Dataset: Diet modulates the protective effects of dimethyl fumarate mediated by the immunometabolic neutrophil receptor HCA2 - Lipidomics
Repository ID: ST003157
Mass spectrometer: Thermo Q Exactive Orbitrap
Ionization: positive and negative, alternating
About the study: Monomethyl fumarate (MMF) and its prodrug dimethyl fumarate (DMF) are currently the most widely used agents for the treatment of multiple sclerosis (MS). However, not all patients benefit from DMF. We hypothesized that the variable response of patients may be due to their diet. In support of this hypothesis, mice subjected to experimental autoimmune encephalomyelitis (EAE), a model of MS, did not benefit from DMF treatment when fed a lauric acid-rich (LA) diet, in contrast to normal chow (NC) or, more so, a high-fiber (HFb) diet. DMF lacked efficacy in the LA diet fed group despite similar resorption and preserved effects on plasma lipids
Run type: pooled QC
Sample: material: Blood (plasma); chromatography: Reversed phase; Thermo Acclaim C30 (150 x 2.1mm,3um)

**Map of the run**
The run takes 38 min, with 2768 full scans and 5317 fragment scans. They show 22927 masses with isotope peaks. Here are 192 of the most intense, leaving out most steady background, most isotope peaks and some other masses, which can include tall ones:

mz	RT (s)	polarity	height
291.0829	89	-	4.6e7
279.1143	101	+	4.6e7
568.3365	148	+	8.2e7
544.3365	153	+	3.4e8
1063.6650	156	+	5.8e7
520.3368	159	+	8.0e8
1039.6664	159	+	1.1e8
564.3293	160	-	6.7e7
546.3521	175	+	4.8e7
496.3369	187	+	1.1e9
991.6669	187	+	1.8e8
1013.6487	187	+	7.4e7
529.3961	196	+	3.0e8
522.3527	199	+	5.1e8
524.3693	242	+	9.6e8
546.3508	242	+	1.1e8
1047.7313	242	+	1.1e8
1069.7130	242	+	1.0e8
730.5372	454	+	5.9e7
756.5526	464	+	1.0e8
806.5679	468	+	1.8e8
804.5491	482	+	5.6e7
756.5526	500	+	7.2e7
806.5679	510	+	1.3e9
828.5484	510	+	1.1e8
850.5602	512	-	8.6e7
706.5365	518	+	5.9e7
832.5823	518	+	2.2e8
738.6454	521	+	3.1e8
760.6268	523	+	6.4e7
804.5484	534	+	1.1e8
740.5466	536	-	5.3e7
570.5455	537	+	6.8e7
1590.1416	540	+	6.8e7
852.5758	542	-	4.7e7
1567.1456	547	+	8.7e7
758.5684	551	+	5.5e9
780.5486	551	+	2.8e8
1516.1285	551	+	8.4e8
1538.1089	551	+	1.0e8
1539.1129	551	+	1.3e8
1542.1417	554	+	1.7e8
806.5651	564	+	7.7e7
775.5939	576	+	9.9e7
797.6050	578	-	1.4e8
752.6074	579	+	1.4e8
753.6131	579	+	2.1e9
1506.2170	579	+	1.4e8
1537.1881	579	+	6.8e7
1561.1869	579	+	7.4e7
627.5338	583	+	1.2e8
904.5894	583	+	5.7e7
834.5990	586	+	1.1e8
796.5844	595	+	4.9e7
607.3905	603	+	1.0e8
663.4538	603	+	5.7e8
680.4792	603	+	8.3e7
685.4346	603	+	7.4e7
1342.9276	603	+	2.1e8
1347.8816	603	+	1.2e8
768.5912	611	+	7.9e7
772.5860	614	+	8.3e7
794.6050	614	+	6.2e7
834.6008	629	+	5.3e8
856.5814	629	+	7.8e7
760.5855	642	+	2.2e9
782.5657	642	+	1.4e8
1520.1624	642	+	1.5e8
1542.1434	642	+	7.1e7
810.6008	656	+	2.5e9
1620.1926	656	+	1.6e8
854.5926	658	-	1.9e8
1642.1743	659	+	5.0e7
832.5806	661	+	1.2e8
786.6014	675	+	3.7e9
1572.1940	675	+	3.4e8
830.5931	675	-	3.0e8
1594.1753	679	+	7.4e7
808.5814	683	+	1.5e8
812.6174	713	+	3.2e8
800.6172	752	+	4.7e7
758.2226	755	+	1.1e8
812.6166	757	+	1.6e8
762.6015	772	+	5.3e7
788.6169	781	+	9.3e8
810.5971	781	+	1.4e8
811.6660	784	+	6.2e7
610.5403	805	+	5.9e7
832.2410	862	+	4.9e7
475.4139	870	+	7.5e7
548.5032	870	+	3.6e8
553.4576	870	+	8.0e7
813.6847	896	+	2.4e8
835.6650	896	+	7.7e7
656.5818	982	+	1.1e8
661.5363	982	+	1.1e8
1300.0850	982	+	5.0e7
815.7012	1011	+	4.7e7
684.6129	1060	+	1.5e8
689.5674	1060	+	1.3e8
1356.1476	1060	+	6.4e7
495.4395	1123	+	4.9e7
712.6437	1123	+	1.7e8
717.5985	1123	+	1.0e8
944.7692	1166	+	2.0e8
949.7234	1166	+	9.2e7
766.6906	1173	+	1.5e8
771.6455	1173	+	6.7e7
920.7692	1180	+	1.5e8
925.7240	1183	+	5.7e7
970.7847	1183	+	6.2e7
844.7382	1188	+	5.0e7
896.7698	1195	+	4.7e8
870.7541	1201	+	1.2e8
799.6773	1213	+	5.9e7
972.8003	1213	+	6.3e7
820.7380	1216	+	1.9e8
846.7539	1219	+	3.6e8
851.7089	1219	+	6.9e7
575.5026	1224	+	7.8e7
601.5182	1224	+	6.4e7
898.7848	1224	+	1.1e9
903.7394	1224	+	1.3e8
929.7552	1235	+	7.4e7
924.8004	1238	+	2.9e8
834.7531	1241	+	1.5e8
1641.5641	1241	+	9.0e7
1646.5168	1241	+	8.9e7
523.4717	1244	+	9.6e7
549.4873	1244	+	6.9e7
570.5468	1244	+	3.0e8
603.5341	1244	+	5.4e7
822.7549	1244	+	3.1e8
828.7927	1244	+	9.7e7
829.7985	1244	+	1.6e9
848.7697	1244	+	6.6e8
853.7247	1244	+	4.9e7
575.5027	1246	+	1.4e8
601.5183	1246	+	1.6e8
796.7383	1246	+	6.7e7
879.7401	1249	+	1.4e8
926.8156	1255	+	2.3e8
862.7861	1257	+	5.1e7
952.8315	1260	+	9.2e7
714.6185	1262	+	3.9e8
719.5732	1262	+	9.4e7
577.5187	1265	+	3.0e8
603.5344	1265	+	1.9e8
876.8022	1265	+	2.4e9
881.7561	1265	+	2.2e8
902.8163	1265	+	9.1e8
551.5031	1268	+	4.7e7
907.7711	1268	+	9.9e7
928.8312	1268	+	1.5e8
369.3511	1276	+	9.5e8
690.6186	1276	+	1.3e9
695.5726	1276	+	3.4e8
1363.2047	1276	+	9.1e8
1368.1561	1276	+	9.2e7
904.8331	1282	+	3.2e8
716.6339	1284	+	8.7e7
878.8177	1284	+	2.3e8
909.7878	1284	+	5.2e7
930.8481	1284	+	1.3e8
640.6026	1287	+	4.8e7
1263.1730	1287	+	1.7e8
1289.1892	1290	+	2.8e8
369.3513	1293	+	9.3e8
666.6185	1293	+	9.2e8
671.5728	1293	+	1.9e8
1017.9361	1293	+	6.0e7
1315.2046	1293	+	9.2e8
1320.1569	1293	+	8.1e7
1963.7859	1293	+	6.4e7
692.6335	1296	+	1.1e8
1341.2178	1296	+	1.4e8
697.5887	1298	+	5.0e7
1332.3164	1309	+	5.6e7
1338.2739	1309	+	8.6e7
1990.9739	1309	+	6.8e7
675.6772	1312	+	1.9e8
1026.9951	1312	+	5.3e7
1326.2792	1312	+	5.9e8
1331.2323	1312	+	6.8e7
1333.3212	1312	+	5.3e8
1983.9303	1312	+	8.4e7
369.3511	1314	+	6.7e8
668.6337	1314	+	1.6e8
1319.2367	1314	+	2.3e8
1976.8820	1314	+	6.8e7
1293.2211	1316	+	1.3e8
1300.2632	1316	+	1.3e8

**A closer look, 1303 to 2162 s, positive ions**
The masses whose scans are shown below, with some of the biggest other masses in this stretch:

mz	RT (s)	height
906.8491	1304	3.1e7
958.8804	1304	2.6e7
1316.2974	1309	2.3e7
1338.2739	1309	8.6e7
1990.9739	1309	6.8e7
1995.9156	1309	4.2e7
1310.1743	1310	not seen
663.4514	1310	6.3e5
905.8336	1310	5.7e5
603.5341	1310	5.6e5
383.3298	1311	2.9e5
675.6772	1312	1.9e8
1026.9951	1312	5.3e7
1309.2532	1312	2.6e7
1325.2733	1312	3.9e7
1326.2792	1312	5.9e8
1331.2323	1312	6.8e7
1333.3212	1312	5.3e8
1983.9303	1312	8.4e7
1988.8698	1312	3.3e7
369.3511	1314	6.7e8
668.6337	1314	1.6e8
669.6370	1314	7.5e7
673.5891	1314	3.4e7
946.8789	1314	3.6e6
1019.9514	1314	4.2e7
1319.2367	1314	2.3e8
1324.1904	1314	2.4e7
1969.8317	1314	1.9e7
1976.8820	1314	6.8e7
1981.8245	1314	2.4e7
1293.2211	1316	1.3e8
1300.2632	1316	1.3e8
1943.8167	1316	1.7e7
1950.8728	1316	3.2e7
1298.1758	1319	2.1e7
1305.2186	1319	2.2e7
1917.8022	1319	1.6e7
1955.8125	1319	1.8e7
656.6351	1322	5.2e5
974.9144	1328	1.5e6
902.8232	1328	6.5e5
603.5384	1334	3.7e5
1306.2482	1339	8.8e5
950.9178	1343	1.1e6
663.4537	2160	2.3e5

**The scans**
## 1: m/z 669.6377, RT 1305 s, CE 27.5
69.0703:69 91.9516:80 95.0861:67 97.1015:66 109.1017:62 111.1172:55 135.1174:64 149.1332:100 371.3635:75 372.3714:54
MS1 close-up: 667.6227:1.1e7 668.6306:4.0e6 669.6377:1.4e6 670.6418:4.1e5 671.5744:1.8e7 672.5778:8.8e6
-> Ion formula C45H82NO2+; adduct and structure open. The selected precursor is its M+1 isotope peak.

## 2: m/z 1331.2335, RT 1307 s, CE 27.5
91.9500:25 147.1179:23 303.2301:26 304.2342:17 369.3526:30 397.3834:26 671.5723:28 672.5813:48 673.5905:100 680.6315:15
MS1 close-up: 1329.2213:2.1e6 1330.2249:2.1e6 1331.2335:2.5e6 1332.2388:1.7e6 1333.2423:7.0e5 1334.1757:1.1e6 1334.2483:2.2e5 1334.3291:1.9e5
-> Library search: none. Formula: undetermined.

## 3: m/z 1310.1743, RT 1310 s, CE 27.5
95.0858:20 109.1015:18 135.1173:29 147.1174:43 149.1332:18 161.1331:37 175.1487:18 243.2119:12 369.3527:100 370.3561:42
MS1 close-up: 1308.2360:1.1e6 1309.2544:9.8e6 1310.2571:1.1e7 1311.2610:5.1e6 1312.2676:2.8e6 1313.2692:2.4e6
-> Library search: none. Formula: undetermined.

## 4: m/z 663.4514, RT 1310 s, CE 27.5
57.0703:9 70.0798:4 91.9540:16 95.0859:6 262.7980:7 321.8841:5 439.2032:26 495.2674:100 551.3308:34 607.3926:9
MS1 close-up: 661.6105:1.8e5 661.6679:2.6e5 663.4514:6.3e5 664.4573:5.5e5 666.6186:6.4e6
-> Likely Tris(2,4-di-tert-butylphenyl)phosphate, CC(C)(C)c1ccc(OP(=O)(Oc2ccc(C(C)(C)C)cc2C(C)(C)C)Oc2ccc(C(C)(C)C)cc2C(C)(C)C)c(C(C)(C)C)c1 or a close isomer (C42H63O4P, [M+H]+).
Ranked candidates for C42H63O4P [M+H]+: Tris(2,4-di-tert-butylphenyl)phosphate, CC(C)(C)c1ccc(OP(=O)(Oc2ccc(C(C)(C)C)cc2C(C)(C)C)Oc2ccc(C(C)(C)C)cc2C(C)(C)C)c(C(C)(C)C)c1: 0.48; tris(3,5-ditert-butylphenyl) phosphate, CC(C)(C)c1cc(OP(=O)(Oc2cc(C(C)(C)C)cc(C(C)(C)C)c2)Oc2cc(C(C)(C)C)cc(C(C)(C)C)c2)cc(C(C)(C)C)c1: 0.04; other: 0.48
Peak assignments: 57.0703 = C4H9+; 95.0859 = C7H11+; 439.2032 = C26H32O4P+; 495.2674 = C30H40O4P+; 551.3308 = C34H48O4P+; 607.3926 = C38H56O4P+

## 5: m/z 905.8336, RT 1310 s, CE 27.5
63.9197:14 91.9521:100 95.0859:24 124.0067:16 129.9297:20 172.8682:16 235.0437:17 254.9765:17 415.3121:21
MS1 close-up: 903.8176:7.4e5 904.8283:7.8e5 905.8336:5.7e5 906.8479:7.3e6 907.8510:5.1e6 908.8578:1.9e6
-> Tentative composition C57H110NO6+. The selected precursor is its M+1 isotope peak.

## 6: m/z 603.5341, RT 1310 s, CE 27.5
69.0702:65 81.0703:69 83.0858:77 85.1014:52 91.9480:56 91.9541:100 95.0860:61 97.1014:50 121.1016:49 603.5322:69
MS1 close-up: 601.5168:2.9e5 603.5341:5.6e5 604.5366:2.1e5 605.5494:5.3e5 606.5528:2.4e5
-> Tentative composition C39H71O4+.
Peak assignments: 69.0702 = C5H9+; 81.0703 = C6H9+; 83.0858 = C6H11+; 85.1014 = C6H13+; 95.0860 = C7H11+; 97.1014 = C7H13+; 121.1016 = C9H13+; 603.5322 = precursor

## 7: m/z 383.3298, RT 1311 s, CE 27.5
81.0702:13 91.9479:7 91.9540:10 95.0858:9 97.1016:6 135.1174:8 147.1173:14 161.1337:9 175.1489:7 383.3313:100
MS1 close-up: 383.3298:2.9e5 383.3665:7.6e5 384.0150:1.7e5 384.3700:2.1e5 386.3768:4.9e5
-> Tentative composition C27H43O+. The spectrum may be mixed.
Peak assignments: 81.0702 = C6H9+; 95.0858 = C7H11+; 97.1016 = C7H13+; 135.1174 = C10H15+; 147.1173 = C11H15+; 161.1337 = C12H17+; 175.1489 = C13H19+; 383.3313 = precursor

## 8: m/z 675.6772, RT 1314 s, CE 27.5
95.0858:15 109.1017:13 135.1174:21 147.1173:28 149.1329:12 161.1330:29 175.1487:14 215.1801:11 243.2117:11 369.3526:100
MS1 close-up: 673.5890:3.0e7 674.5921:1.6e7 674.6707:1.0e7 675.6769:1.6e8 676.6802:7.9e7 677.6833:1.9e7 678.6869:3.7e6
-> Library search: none. Candidate ion formulas, none certain: C44H87N2O2+, score 0.50; C49H87+, score 0.47.

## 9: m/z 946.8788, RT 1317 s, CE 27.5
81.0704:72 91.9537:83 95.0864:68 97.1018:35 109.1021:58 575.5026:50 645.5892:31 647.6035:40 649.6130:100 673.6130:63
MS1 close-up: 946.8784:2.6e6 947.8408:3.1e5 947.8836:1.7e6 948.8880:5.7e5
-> Ion formula C60H116NO6+; adduct and structure open.
Peak assignments: 81.0704 = C6H9+; 95.0864 = C7H11+; 97.1018 = C7H13+; 109.1021 = C8H13+; 575.5026 = C37H67O4+; 647.6035 = C42H79O4+; 649.6130 = C42H81O4+; 673.6130 = C44H81O4+

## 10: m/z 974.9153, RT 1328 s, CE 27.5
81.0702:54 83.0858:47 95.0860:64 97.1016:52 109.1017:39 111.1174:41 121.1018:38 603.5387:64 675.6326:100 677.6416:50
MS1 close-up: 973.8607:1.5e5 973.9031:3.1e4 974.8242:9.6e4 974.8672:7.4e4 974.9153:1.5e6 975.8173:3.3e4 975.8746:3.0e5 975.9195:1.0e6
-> Ion formula C62H120NO6+; adduct and structure open.
Peak assignments: 81.0702 = C6H9+; 83.0858 = C6H11+; 95.0860 = C7H11+; 97.1016 = C7H13+; 109.1017 = C8H13+; 111.1174 = C8H15+; 121.1018 = C9H13+; 603.5387 = C39H71O4+; 675.6326 = C44H83O4+

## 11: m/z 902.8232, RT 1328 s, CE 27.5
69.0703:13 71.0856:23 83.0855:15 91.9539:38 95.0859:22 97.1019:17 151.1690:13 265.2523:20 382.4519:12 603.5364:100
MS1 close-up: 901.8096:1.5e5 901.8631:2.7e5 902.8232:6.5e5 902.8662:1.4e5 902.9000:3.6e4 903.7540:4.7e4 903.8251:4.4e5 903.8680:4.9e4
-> Ion C57H108NO6+, likely [M+NH4]+ of C57H104O6; structure open.
Peak assignments: 69.0703 = C5H9+; 71.0856 = C5H11+; 83.0855 = C6H11+; 95.0859 = C7H11+; 97.1019 = C7H13+; 265.2523 = C18H33O+; 603.5364 = C39H71O4+

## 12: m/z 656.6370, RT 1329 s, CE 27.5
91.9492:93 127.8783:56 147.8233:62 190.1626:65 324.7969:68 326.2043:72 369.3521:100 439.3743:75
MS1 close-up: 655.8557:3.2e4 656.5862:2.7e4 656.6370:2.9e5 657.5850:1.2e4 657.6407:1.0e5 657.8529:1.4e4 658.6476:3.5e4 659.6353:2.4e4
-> CE 17:0, C44H78O2, [M+NH4]+; cholesteryl ester by its class-specific fragments. Branching and the place of the chain on the backbone are not determined.
Peak assignments: 369.3521 = C27H45+

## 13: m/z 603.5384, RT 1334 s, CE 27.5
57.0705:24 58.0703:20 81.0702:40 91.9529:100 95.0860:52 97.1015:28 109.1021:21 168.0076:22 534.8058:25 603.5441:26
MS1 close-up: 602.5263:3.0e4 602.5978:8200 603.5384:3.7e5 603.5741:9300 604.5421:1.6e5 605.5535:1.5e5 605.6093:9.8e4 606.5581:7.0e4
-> Tentative composition C39H71O4+. A better scan would help confirm this.

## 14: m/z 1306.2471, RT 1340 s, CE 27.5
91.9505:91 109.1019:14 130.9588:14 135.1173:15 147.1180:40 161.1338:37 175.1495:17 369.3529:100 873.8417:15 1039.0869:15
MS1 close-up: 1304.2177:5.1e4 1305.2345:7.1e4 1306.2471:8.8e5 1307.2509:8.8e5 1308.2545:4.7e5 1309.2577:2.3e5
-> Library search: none. Formula: undetermined.

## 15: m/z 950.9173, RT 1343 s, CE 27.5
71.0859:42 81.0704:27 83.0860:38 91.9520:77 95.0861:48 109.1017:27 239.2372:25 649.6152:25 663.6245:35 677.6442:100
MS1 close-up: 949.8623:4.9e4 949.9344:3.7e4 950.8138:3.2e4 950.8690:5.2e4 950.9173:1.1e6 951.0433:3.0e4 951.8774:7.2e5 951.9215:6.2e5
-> Tentative composition C60H120NO6+.
Peak assignments: 71.0859 = C5H11+; 81.0704 = C6H9+; 83.0860 = C6H11+; 95.0861 = C7H11+; 109.1017 = C8H13+; 239.2372 = C16H31O+; 649.6152 = C42H81O4+; 677.6442 = C44H85O4+

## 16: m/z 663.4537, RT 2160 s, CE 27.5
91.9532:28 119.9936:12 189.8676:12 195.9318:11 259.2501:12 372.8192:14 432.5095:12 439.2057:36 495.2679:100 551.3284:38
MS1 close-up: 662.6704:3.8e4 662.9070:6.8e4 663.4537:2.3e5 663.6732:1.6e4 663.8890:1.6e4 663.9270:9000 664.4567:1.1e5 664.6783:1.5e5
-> Tentatively Tris(2,4-di-tert-butylphenyl)phosphate, CC(C)(C)c1ccc(OP(=O)(Oc2ccc(C(C)(C)C)cc2C(C)(C)C)Oc2ccc(C(C)(C)C)cc2C(C)(C)C)c(C(C)(C)C)c1 (C42H63O4P, [M+H]+). A better scan would help confirm this.
Ranked candidates for C42H63O4P [M+H]+: Tris(2,4-di-tert-butylphenyl)phosphate, CC(C)(C)c1ccc(OP(=O)(Oc2ccc(C(C)(C)C)cc2C(C)(C)C)Oc2ccc(C(C)(C)C)cc2C(C)(C)C)c(C(C)(C)C)c1: 0.64; tris(3,5-ditert-butylphenyl) phosphate, CC(C)(C)c1cc(OP(=O)(Oc2cc(C(C)(C)C)cc(C(C)(C)C)c2)Oc2cc(C(C)(C)C)cc(C(C)(C)C)c2)cc(C(C)(C)C)c1: 0.06; other: 0.30
Peak assignments: 439.2057 = C26H32O4P+; 495.2679 = C30H40O4P+; 551.3284 = C34H48O4P+

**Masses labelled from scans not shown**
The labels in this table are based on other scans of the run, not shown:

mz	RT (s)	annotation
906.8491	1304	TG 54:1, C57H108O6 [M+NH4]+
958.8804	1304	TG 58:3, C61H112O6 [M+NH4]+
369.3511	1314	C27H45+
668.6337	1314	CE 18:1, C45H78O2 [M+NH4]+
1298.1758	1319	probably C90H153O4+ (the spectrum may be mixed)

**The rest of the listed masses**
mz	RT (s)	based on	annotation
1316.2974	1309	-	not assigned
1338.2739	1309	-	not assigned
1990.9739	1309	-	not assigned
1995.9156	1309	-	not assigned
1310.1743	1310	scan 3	not assigned
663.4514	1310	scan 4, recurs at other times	likely Tris(2,4-di-tert-butylphenyl)phosphate or an isomer, C42H63O4P [M+H]+, usually a lab contaminant (perhaps background, or a peak's tail)
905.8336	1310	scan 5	perhaps an isotope peak of C57H110NO6+
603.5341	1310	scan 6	tentatively C39H71O4+
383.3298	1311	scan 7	tentatively C27H43O+ (the spectrum may be mixed)
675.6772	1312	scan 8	not assigned
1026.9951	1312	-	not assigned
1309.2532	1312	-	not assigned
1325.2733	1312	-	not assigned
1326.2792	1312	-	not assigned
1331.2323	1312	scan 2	not assigned
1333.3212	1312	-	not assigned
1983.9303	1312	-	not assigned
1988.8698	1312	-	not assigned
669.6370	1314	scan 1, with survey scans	probably an isotope peak of 668.6337
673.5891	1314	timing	probably [M+Na]+ of the molecule that gives 668.6337 (CE 18:1)
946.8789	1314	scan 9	C60H116NO6+
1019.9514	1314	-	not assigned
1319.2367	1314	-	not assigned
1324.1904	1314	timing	probably [2M+Na]+ of the molecule that gives 668.6337 (CE 18:1)
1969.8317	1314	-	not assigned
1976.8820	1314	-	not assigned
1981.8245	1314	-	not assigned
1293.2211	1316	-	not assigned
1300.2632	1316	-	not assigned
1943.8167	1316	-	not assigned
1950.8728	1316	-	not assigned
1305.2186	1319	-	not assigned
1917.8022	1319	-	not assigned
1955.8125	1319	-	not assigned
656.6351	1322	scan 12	CE 17:0, C44H78O2 [M+NH4]+
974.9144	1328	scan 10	C62H120NO6+
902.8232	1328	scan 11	probably C57H104O6 [M+NH4]+
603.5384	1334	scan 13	tentatively C39H71O4+
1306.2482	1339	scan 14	not assigned
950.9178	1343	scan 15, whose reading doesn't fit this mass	not assigned
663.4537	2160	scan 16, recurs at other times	tentatively Tris(2,4-di-tert-butylphenyl)phosphate, C42H63O4P [M+H]+, usually a lab contaminant (perhaps background, or a peak's tail)

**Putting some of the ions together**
- At 1314 s, 3 masses probably come from one molecule, CE 18:1 (C45H78O2): 668.6337 [M+NH4]+, 673.5891 [M+Na]+ and 1324.1904 [2M+Na]+.